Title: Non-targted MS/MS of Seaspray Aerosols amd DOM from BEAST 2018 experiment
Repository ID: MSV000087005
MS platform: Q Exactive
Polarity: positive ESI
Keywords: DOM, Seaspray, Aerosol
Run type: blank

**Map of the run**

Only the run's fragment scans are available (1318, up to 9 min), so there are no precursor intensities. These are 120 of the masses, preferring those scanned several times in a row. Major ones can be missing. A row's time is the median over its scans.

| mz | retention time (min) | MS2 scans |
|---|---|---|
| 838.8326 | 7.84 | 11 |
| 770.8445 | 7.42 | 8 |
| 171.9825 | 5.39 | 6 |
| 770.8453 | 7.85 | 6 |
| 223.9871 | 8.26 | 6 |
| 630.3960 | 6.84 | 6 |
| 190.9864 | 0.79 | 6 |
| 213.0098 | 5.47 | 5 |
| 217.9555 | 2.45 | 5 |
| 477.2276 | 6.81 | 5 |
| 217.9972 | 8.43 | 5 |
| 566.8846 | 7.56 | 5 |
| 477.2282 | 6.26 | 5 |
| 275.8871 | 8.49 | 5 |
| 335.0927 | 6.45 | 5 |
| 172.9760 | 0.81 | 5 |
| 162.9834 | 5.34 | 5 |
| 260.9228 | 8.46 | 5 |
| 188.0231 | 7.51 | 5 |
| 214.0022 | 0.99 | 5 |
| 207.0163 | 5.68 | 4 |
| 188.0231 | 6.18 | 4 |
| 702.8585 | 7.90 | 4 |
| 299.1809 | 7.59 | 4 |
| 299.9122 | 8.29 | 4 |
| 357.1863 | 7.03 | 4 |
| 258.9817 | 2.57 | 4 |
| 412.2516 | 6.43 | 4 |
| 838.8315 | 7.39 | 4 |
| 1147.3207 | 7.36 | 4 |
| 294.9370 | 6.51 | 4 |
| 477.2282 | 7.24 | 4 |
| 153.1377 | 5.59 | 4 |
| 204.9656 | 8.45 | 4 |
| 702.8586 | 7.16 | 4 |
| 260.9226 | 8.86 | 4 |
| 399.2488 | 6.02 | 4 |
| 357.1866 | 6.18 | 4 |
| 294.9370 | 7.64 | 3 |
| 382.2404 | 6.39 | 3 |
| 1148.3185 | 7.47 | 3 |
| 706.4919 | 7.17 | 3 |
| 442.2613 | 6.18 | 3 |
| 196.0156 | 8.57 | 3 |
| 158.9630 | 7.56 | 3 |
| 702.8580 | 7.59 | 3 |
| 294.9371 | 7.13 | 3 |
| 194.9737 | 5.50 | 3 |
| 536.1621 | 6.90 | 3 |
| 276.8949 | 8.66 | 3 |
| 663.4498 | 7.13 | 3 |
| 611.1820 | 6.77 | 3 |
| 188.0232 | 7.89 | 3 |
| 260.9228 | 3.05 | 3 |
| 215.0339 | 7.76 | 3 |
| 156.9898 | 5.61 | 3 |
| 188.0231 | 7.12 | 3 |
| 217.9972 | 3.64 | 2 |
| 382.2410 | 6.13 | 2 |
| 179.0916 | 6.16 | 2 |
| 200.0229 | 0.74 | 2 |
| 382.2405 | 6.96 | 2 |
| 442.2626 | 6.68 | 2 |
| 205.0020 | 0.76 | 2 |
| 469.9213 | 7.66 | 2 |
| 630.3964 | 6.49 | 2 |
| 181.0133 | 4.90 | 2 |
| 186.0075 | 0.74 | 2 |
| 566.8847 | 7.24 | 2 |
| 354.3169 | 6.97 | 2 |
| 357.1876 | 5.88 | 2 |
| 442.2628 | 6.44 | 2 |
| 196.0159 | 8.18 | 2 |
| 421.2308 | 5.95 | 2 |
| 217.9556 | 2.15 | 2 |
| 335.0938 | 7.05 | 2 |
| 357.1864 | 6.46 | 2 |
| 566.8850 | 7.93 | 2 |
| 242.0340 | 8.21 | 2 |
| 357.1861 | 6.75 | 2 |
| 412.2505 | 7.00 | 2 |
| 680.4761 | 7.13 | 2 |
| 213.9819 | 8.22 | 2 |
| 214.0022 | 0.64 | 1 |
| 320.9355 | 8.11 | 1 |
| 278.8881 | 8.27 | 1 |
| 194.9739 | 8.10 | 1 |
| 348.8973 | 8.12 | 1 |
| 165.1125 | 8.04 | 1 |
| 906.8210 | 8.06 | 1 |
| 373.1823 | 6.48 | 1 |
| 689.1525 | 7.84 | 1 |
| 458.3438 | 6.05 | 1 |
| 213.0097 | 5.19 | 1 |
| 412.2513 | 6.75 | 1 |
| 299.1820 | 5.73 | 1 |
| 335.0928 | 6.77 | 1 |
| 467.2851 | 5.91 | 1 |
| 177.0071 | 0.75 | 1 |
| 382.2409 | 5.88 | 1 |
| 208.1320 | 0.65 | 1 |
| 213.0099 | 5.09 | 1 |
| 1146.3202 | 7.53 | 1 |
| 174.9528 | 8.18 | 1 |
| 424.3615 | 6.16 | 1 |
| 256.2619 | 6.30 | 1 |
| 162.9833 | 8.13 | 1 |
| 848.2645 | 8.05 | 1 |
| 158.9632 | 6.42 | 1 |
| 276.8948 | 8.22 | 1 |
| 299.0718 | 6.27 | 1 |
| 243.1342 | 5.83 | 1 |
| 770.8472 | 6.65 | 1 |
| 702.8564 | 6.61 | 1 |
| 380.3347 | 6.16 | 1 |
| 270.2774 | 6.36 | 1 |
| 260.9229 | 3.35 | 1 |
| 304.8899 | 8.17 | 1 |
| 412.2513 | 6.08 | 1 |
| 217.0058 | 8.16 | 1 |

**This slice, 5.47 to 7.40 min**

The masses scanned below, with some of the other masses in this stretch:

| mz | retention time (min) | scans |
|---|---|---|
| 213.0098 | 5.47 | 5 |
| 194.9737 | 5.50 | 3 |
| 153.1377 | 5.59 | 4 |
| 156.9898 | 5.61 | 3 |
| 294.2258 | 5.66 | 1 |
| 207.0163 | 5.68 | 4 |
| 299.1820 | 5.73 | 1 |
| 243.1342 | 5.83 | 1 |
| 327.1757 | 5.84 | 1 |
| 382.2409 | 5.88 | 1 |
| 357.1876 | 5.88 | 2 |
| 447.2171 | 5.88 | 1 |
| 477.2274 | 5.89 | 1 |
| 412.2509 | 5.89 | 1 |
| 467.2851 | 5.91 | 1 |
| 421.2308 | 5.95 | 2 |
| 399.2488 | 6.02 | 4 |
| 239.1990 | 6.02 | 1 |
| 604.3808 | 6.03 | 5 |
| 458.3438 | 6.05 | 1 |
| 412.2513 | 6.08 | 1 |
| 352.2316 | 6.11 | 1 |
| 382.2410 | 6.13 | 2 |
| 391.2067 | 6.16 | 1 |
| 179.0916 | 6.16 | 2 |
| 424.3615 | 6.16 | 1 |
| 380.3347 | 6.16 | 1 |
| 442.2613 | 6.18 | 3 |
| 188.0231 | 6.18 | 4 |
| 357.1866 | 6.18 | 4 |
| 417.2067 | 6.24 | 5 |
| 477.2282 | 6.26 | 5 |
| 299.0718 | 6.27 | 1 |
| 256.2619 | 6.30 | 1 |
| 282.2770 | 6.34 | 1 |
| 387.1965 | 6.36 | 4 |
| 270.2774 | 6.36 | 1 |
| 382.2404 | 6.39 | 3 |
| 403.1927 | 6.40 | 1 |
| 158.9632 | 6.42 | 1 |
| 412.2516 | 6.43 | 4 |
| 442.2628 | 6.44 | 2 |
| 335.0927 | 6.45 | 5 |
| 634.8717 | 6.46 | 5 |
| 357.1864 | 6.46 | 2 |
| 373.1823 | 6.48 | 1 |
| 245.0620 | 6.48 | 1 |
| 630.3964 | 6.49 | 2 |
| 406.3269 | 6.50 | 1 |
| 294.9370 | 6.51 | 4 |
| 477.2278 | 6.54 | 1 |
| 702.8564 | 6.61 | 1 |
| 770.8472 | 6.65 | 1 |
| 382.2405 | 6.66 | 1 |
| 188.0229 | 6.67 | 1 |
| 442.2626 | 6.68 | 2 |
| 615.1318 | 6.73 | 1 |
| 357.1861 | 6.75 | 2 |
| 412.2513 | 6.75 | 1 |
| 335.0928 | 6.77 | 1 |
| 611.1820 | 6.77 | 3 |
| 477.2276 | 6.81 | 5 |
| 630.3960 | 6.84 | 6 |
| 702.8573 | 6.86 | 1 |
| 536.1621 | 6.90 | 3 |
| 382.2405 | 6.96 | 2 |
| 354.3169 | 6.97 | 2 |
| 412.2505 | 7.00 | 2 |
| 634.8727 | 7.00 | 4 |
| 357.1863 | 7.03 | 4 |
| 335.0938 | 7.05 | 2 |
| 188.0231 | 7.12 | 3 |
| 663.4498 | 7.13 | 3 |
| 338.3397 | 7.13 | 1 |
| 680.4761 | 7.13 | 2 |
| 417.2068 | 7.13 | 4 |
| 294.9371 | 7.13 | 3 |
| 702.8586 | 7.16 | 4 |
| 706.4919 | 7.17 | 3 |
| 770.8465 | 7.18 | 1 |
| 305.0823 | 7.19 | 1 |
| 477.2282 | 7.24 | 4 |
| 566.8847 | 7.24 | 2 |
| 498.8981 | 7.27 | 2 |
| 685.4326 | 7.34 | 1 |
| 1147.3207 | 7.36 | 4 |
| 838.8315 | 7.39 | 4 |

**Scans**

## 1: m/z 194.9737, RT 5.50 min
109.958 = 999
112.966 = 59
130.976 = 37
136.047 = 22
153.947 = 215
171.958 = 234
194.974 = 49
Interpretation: Likely inorganic or metal-containing ion.

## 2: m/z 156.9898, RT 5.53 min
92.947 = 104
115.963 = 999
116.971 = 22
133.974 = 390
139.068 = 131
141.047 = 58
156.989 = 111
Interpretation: Likely inorganic or metal-containing ion. This scan alone may not settle the call.

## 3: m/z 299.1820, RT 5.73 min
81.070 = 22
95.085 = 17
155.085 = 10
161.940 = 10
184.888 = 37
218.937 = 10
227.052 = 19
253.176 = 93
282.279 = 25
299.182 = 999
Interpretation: Tentative composition C14H28NaO5+. Another ion of the same compound would help confirm this.
Peak assignments: 299.182 C14H28NaO5+ (precursor); 253.176 C13H26NaO3+ (CH2O2 lost); 95.085 C7H11+; 81.070 C6H9+

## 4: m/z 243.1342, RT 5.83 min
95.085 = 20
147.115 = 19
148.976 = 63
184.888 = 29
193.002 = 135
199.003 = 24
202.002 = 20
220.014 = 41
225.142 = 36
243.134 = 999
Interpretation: Ion formula C14H20NaO2+; adduct and structure open. Another ion of the same compound would help confirm this.

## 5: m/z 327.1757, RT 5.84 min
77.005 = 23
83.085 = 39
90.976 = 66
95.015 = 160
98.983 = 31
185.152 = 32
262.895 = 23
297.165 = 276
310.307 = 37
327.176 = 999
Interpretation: Tentative composition C15H28NaO6+.
Peak assignments: 327.176 C15H28NaO6+ (precursor); 297.165 C14H26NaO5+ (CH2O lost); 185.152 C11H21O2+; 83.085 C6H11+

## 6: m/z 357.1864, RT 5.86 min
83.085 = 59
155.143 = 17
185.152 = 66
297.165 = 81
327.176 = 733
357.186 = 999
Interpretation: Tentative composition C16H30NaO7+.
Peak assignments: 357.186 C16H30NaO7+ (precursor); 327.176 C15H28NaO6+ (CH2O lost); 297.165 C14H26NaO5+ (C2H4O2 lost); 185.152 C11H21O2+; 83.085 C6H11+

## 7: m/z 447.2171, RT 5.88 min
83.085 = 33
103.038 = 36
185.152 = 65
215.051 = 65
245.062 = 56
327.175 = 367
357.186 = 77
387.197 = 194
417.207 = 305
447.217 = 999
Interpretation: Tentative composition C19H36NaO10+. Another ion of the same compound would help confirm this.
Peak assignments: 447.217 C19H36NaO10+ (precursor); 417.207 C18H34NaO9+ (CH2O lost); 387.197 C17H32NaO8+ (C2H4O2 lost); 357.186 C16H30NaO7+ (C3H6O3 lost); 327.175 C15H28NaO6+; 245.062 C8H14NaO7+; 215.051 C7H12NaO6+; 185.152 C11H21O2+; 103.038 C4H7O3+; 83.085 C6H11+

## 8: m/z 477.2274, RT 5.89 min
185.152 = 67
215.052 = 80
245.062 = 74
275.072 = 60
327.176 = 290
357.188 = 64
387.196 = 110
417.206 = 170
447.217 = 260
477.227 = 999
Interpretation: Tentative composition C20H38NaO11+.
Peak assignments: 477.227 C20H38NaO11+ (precursor); 447.217 C19H36NaO10+ (CH2O lost); 417.206 C18H34NaO9+ (C2H4O2 lost); 387.196 C17H32NaO8+ (C3H6O3 lost); 357.188 C18H29O7+; 327.176 C15H28NaO6+; 275.072 C9H16NaO8+; 245.062 C8H14NaO7+; 215.052 C7H12NaO6+; 185.152 C11H21O2+

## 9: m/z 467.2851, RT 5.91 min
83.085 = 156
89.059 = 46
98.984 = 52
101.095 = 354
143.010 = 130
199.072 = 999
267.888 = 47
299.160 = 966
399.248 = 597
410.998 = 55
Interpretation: Tentative formulas, best first: C26H40N2NaO4+ 0.13.

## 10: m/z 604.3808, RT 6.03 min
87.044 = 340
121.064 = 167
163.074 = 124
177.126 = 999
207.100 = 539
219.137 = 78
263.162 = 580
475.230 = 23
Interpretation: [M+NH4]+ of C34H50O8, probably Cc1cc(CCC(=O)OCCOCCOCCOC(=O)CCc2cc(C)c(O)c(C(C)(C)C)c2)cc(C(C)(C)C)c1O. Class: Benzene and substituted derivatives.
Structure candidates for C34H50O8 [M+NH4]+, most likely first: Cc1cc(CCC(=O)OCCOCCOCCOC(=O)CCc2cc(C)c(O)c(C(C)(C)C)c2)cc(C(C)(C)C)c1O 0.85; other 0.15
Peak assignments: 263.162 C16H23O3+; 219.137 C14H19O2+; 207.100 C12H15O3+; 177.126 C12H17O+; 163.074 C10H11O2+; 121.064 C8H9O+; 87.044 C4H7O2+

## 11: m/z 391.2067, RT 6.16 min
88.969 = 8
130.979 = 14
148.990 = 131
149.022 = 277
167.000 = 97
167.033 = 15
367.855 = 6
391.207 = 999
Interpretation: Tentative composition C20H32NaO6+.
Peak assignments: 391.207 C20H32NaO6+ (precursor); 167.033 C8H7O4+; 149.022 C8H5O3+

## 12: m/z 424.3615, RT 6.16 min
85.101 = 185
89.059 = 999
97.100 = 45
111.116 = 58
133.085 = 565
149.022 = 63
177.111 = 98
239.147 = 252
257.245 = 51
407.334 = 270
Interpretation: Likely Laureth-5, CCCCCCCCCCCCOCCOCCOCCOCCOCCO or a close isomer (C22H46O6, [M+NH4]+).
Peak assignments: 407.334 C22H47O6+ (NH3 lost); 239.147 C10H23O6+; 111.116 C8H15+; 97.100 C7H13+; 85.101 C6H13+

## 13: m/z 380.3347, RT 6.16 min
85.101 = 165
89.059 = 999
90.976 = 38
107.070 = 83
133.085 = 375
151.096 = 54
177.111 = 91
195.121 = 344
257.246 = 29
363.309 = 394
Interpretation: Likely 3,6,9,12-Tetraoxatetracosan-1-ol, CCCCCCCCCCCCOCCOCCOCCOCCO or a close isomer (C20H42O5, [M+NH4]+). Class: Organooxygen compounds.
Peak assignments: 363.309 C20H43O5+ (NH3 lost); 195.121 C8H19O5+; 151.096 C6H15O4+; 107.070 C4H11O3+; 85.101 C6H13+

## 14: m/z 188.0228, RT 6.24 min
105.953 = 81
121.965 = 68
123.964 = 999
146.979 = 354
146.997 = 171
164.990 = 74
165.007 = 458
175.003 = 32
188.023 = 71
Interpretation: Reads as iron adduct ion (FeC5H12N2O2+).

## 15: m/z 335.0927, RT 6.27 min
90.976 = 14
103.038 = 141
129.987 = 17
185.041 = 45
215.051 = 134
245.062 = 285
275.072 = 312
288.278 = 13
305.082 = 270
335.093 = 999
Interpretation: Ion C11H20NaO10+, likely [M+Na]+ of C11H20O10; structure open.
Structure candidates for C11H20O10 [M+Na]+, most likely first: CC(=O)OCOCOCOCOCOCOCOC(C)=O 0.17; other 0.83
Peak assignments: 335.093 C11H20NaO10+ (precursor); 305.082 C10H18NaO9+ (CH2O lost); 275.072 C9H16NaO8+ (C2H4O2 lost); 245.062 C8H14NaO7+ (C3H6O3 lost); 215.051 C7H12NaO6+; 185.041 C6H10NaO5+; 103.038 C4H7O3+

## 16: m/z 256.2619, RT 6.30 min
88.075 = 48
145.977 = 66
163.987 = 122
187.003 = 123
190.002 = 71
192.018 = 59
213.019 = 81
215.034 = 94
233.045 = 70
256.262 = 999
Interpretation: Tentative composition C16H34NO+. This spectrum alone may not be enough to confirm it.

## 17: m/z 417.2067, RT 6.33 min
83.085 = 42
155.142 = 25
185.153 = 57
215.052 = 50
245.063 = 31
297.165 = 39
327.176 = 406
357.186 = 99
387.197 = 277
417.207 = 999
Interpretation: Ion C18H34NaO9+, likely [M+Na]+ of C18H34O9; structure open. Another ion of the same compound would help confirm this.
Peak assignments: 417.207 C18H34NaO9+ (precursor); 387.197 C17H32NaO8+ (CH2O lost); 357.186 C16H30NaO7+ (C2H4O2 lost); 327.176 C15H28NaO6+ (C3H6O3 lost); 297.165 C14H26NaO5+; 215.052 C7H12NaO6+; 185.153 C11H21O2+; 155.142 C10H19O+; 83.085 C6H11+

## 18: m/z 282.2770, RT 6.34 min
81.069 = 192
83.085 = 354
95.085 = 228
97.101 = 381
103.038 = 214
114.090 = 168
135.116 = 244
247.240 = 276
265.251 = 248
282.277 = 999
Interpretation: Tentatively the lipid FA 18:1 amide (C18H35NO, [M+H]+).
Peak assignments: 282.277 C18H36NO+ (precursor); 265.251 C18H33O+ (NH3 lost); 247.240 C18H31+ (H2O + NH3 lost); 135.116 C10H15+; 114.090 C6H12NO+; 97.101 C7H13+; 95.085 C7H11+; 83.085 C6H11+; 81.069 C6H9+

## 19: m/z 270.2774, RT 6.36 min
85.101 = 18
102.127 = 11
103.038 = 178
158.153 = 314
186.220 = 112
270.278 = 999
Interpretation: Ion C17H36NO+, likely [M+H]+ of C17H35NO; structure open.
Structure candidates for C17H35NO [M+H]+, most likely first: N-dodecylpentanamide, CCCCCCCCCCCCNC(=O)CCCC 0.11; Capsi-amide, CC(=O)NCCCCCCCCCCCCC(C)C 0.06; other 0.83
Peak assignments: 270.278 C17H36NO+ (precursor); 186.220 C12H28N+ (C5H8O lost); 158.153 C9H20NO+; 85.101 C6H13+

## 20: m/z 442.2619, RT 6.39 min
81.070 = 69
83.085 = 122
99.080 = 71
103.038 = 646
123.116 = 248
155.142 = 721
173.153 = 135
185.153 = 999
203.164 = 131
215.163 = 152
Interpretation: Ion C19H40NO10+, likely [M+NH4]+ of C19H36O10; structure open.
Peak assignments: 215.163 C12H23O3+; 203.164 C11H23O3+; 185.153 C11H21O2+; 173.153 C10H21O2+; 155.142 C10H19O+; 123.116 C9H15+; 103.038 C4H7O3+; 99.080 C6H11O+; 83.085 C6H11+; 81.070 C6H9+

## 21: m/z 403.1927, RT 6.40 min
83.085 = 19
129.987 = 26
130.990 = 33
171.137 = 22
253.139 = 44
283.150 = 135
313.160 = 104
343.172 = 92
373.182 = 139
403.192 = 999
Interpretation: Tentative composition C17H32NaO9+.
Peak assignments: 403.192 C17H32NaO9+ (precursor); 373.182 C16H30NaO8+ (CH2O lost); 343.172 C15H28NaO7+ (C2H4O2 lost); 313.160 C14H26NaO6+ (C3H6O3 lost); 283.150 C13H24NaO5+; 253.139 C12H22NaO4+; 171.137 C10H19O2+; 83.085 C6H11+

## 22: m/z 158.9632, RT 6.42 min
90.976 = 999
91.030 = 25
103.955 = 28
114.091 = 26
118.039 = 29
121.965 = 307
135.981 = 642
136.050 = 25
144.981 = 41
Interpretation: Likely salt cluster ion.

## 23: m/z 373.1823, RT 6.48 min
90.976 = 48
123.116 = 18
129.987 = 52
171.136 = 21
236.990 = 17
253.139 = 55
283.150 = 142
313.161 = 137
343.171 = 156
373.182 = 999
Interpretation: Ion C16H30NaO8+, likely [M+Na]+ of C16H30O8; structure open.
Peak assignments: 373.182 C16H30NaO8+ (precursor); 343.171 C15H28NaO7+ (CH2O lost); 313.161 C14H26NaO6+ (C2H4O2 lost); 283.150 C13H24NaO5+ (C3H6O3 lost); 253.139 C12H22NaO4+; 171.136 C10H19O2+; 123.116 C9H15+

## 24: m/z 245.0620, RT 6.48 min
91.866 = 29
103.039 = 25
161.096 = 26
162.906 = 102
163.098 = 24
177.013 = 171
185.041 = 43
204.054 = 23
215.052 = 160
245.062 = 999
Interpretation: Neutral losses: CH2O to 215.052, C2H4O2 to 185.041.

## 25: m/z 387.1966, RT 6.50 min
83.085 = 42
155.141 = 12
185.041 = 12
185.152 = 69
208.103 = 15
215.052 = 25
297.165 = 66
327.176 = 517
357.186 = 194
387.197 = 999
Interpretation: Tentative composition C17H32NaO8+.
Peak assignments: 387.197 C17H32NaO8+ (precursor); 357.186 C16H30NaO7+ (CH2O lost); 327.176 C15H28NaO6+ (C2H4O2 lost); 297.165 C14H26NaO5+ (C3H6O3 lost); 215.052 C7H12NaO6+; 185.152 C11H21O2+; 83.085 C6H11+

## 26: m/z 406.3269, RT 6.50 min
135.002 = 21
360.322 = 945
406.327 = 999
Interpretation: Ion C23H45NNaO3+, likely [M+Na]+ of C23H45NO3; structure open.
Structure candidates for C23H45NO3 [M+Na]+, most likely first: Serinolamide A, CCCCCCCCCCCCCC=CCCC(=O)N(C)C(CO)COC 0.11; 11-(dodecanoylamino)undecanoic acid, CCCCCCCCCCCC(=O)NCCCCCCCCCCC(=O)O 0.03; other 0.86
Peak assignments: 406.327 C23H45NNaO3+ (precursor); 360.322 C22H43NNaO+ (CH2O2 lost)

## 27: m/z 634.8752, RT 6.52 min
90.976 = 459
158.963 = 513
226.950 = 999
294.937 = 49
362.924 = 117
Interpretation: Likely salt cluster ion.

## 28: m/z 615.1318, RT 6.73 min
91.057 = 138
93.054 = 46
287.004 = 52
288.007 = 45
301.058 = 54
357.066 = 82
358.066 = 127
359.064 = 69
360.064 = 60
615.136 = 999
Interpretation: Unknown.

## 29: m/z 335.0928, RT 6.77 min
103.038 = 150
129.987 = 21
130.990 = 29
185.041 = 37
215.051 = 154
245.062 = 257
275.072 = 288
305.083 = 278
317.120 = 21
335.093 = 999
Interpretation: Ion C11H20NaO10+, likely [M+Na]+ of C11H20O10; structure open.
Structure candidates for C11H20O10 [M+Na]+, most likely first: CC(=O)OCOCOCOCOCOCOCOC(C)=O 0.17; other 0.83
Peak assignments: 335.093 C11H20NaO10+ (precursor); 305.083 C10H18NaO9+ (CH2O lost); 275.072 C9H16NaO8+ (C2H4O2 lost); 245.062 C8H14NaO7+ (C3H6O3 lost); 215.051 C7H12NaO6+; 185.041 C6H10NaO5+; 103.038 C4H7O3+

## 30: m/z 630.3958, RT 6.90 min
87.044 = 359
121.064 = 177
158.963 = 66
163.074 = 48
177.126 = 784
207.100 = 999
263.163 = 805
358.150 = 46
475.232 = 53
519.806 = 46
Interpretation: Tentative composition C36H56NO8+.
Peak assignments: 263.163 C16H23O3+; 207.100 C12H15O3+; 177.126 C12H17O+; 163.074 C10H11O2+; 121.064 C8H9O+; 87.044 C4H7O2+

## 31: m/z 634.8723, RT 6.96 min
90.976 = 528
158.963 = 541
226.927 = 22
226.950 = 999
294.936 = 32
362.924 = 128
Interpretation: Likely salt cluster ion.

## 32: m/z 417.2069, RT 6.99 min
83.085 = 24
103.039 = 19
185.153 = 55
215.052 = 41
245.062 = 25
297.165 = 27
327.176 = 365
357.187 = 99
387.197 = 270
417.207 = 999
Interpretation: Ion C18H34NaO9+, likely [M+Na]+ of C18H34O9; structure open. Another ion of the same compound would help confirm this.
Peak assignments: 417.207 C18H34NaO9+ (precursor); 387.197 C17H32NaO8+ (CH2O lost); 357.187 C16H30NaO7+ (C2H4O2 lost); 327.176 C15H28NaO6+ (C3H6O3 lost); 297.165 C14H26NaO5+; 245.062 C8H14NaO7+; 215.052 C7H12NaO6+; 185.153 C11H21O2+; 103.039 C4H7O3+; 83.085 C6H11+

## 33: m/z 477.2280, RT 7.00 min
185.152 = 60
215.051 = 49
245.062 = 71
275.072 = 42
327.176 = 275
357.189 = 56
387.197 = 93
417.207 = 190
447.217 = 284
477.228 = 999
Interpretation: Tentative composition C20H38NaO11+.
Peak assignments: 477.228 C20H38NaO11+ (precursor); 447.217 C19H36NaO10+ (CH2O lost); 417.207 C18H34NaO9+ (C2H4O2 lost); 387.197 C17H32NaO8+ (C3H6O3 lost); 357.189 C18H29O7+; 327.176 C15H28NaO6+; 275.072 C9H16NaO8+; 245.062 C8H14NaO7+; 215.051 C7H12NaO6+; 185.152 C11H21O2+

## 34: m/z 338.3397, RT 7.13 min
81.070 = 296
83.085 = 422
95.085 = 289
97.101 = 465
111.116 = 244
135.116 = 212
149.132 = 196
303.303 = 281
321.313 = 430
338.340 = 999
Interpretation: Ion C22H44NO+, likely [M+H]+ of C22H43NO; structure open.
Peak assignments: 338.340 C22H44NO+ (precursor); 321.313 C22H41O+ (NH3 lost); 303.303 C22H39+ (H2O + NH3 lost); 149.132 C11H17+; 135.116 C10H15+; 111.116 C8H15+; 97.101 C7H13+; 95.085 C7H11+; 83.085 C6H11+; 81.070 C6H9+

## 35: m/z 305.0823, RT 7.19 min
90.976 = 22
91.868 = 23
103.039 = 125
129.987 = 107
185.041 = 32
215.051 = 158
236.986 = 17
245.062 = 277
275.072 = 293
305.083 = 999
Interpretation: Tentative composition C10H18NaO9+.
Peak assignments: 305.083 C10H18NaO9+ (precursor); 275.072 C9H16NaO8+ (CH2O lost); 245.062 C8H14NaO7+ (C2H4O2 lost); 215.051 C7H12NaO6+ (C3H6O3 lost); 185.041 C6H10NaO5+; 103.039 C4H7O3+

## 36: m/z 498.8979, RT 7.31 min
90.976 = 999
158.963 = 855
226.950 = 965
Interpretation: Likely salt cluster ion.

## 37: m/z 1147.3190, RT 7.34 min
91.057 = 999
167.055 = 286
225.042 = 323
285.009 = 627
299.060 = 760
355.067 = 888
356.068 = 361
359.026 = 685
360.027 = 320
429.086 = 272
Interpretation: Likely siloxane background ion.

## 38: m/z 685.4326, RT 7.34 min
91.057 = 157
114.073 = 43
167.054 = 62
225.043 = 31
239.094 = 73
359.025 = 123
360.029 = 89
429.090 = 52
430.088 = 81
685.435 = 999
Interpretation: Tentative composition C42H63NaO4P+. Another ion of the same compound would help confirm this.

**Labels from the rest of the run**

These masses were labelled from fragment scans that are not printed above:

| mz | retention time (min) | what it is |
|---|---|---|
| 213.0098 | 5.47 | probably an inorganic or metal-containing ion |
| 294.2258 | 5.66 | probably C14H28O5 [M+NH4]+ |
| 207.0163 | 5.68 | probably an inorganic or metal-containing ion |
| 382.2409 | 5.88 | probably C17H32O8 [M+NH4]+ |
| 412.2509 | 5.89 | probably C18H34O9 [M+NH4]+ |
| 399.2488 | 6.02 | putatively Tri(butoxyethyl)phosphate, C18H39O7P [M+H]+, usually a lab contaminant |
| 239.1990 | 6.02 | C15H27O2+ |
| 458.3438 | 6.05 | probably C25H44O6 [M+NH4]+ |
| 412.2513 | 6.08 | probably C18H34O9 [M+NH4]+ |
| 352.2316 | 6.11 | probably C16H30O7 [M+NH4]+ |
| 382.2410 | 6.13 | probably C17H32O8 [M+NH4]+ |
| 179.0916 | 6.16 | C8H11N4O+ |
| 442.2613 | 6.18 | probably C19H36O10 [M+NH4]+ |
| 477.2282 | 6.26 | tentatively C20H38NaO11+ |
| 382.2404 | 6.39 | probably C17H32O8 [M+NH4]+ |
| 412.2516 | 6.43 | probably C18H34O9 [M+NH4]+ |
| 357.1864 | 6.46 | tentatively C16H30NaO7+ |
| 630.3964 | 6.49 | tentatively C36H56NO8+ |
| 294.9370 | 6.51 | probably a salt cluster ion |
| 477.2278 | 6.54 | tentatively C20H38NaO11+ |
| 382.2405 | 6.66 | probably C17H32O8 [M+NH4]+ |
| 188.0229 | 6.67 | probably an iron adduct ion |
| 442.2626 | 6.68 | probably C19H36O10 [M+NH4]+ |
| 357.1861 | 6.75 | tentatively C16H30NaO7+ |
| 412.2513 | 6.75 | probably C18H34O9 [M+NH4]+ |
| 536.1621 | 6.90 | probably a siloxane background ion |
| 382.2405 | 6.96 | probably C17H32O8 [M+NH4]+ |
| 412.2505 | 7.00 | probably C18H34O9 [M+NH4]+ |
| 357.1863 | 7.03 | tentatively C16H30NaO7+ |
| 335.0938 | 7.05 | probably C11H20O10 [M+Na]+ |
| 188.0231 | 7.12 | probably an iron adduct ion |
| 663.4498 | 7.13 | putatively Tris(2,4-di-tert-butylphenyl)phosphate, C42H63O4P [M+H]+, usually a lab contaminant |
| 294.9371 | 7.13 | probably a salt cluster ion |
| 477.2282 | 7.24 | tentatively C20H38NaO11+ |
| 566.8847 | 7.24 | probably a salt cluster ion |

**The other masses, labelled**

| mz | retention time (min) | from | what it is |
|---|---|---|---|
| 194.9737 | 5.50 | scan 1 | probably an inorganic or metal-containing ion |
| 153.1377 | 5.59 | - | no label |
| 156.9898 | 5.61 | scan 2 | probably an inorganic or metal-containing ion |
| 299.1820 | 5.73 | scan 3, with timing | probably [M+Na]+ of the molecule that gives 294.2258 (C14H28O5) |
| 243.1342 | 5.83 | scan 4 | probably C14H20NaO2+ |
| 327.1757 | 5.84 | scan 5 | tentatively C15H28NaO6+ |
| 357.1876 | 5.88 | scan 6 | tentatively C16H30NaO7+ |
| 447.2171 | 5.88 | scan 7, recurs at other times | tentatively C19H36NaO10+ (perhaps background, or a peak's tail) |
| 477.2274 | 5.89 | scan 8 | tentatively C20H38NaO11+ |
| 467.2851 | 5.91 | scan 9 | no label |
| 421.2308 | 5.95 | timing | probably [M+Na]+ of the molecule that gives 399.2488 (putatively Tri(butoxyethyl)phosphate), usually a lab contaminant |
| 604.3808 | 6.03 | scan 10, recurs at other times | likely Cc1cc(CCC(=O)OCCOCCOCCOC(=O)CCc2cc(C)c(O)c(C(C)(C)C)c2)cc(C(C)(C)C)c1O, C34H50O8 [M+NH4]+, usually a lab contaminant (perhaps background, or a peak's tail) |
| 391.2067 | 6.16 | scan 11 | tentatively C20H32NaO6+ |
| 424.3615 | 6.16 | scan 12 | likely Laureth-5 or an isomer, C22H46O6 [M+NH4]+, usually a lab contaminant |
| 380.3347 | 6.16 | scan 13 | likely 3,6,9,12-Tetraoxatetracosan-1-ol or an isomer, C20H42O5 [M+NH4]+, usually a lab contaminant |
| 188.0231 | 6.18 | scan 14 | probably an iron adduct ion |
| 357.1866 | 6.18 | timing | probably [M+Na]+ of the molecule that gives 352.2316 (C16H30O7) |
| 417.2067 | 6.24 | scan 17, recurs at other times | probably C18H34O9 [M+Na]+ (perhaps background, or a peak's tail) |
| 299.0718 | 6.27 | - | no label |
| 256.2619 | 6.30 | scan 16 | tentatively C16H34NO+ |
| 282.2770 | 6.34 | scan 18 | tentatively FA 18:1 amide, C18H35NO [M+H]+, usually a lab contaminant |
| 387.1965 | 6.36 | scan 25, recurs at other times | tentatively C17H32NaO8+ (perhaps background, or a peak's tail) |
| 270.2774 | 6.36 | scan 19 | probably C17H35NO [M+H]+ |
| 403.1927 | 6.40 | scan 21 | tentatively C17H32NaO9+ |
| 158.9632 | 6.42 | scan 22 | probably a salt cluster ion |
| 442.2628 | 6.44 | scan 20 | probably C19H36O10 [M+NH4]+ |
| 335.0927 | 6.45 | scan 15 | probably C11H20O10 [M+Na]+ |
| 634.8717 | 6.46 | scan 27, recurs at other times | probably a salt cluster ion (perhaps background, or a peak's tail) |
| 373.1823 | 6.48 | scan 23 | probably C16H30O8 [M+Na]+ |
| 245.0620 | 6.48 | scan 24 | no label |
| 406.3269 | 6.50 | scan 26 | probably C23H45NO3 [M+Na]+ |
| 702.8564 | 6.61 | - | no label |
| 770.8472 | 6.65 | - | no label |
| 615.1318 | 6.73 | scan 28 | no label |
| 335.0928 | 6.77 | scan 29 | probably C11H20O10 [M+Na]+ |
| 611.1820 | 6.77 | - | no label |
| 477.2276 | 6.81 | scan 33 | tentatively C20H38NaO11+ |
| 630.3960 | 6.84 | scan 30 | tentatively C36H56NO8+ |
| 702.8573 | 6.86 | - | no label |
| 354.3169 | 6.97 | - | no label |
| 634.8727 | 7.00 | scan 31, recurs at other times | probably a salt cluster ion (perhaps background, or a peak's tail) |
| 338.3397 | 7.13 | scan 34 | probably C22H43NO [M+H]+ |
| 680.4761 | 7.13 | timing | probably [M+NH4]+ of the molecule that gives 663.4498 (putatively Tris(2,4-di-tert-butylphenyl)phosphate), usually a lab contaminant |
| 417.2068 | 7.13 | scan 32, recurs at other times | probably C18H34O9 [M+Na]+ (perhaps background, or a peak's tail) |
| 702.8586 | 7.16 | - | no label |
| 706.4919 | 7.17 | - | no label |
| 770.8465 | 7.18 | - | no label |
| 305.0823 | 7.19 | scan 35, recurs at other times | tentatively C10H18NaO9+ (perhaps background, or a peak's tail) |
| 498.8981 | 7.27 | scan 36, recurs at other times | probably a salt cluster ion (perhaps background, or a peak's tail) |
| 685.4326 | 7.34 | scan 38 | tentatively C42H63NaO4P+ |
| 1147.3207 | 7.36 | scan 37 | probably a siloxane background ion |
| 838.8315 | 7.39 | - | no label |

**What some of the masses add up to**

- At 5.66 min, 2 masses probably come from one molecule, C14H28O5: 294.2258 [M+NH4]+ and 299.1820 [M+Na]+.
- At 6.02 min, 2 masses probably come from one molecule, putatively Tri(butoxyethyl)phosphate (C18H39O7P), usually a lab contaminant: 399.2488 [M+H]+ and 421.2308 [M+Na]+.
- At 6.11 min, 2 masses probably come from one molecule, C16H30O7: 352.2316 [M+NH4]+ and 357.1866 [M+Na]+.
- At 7.13 min, 2 masses probably come from one molecule, putatively Tris(2,4-di-tert-butylphenyl)phosphate (C42H63O4P), usually a lab contaminant: 663.4498 [M+H]+ and 680.4761 [M+NH4]+.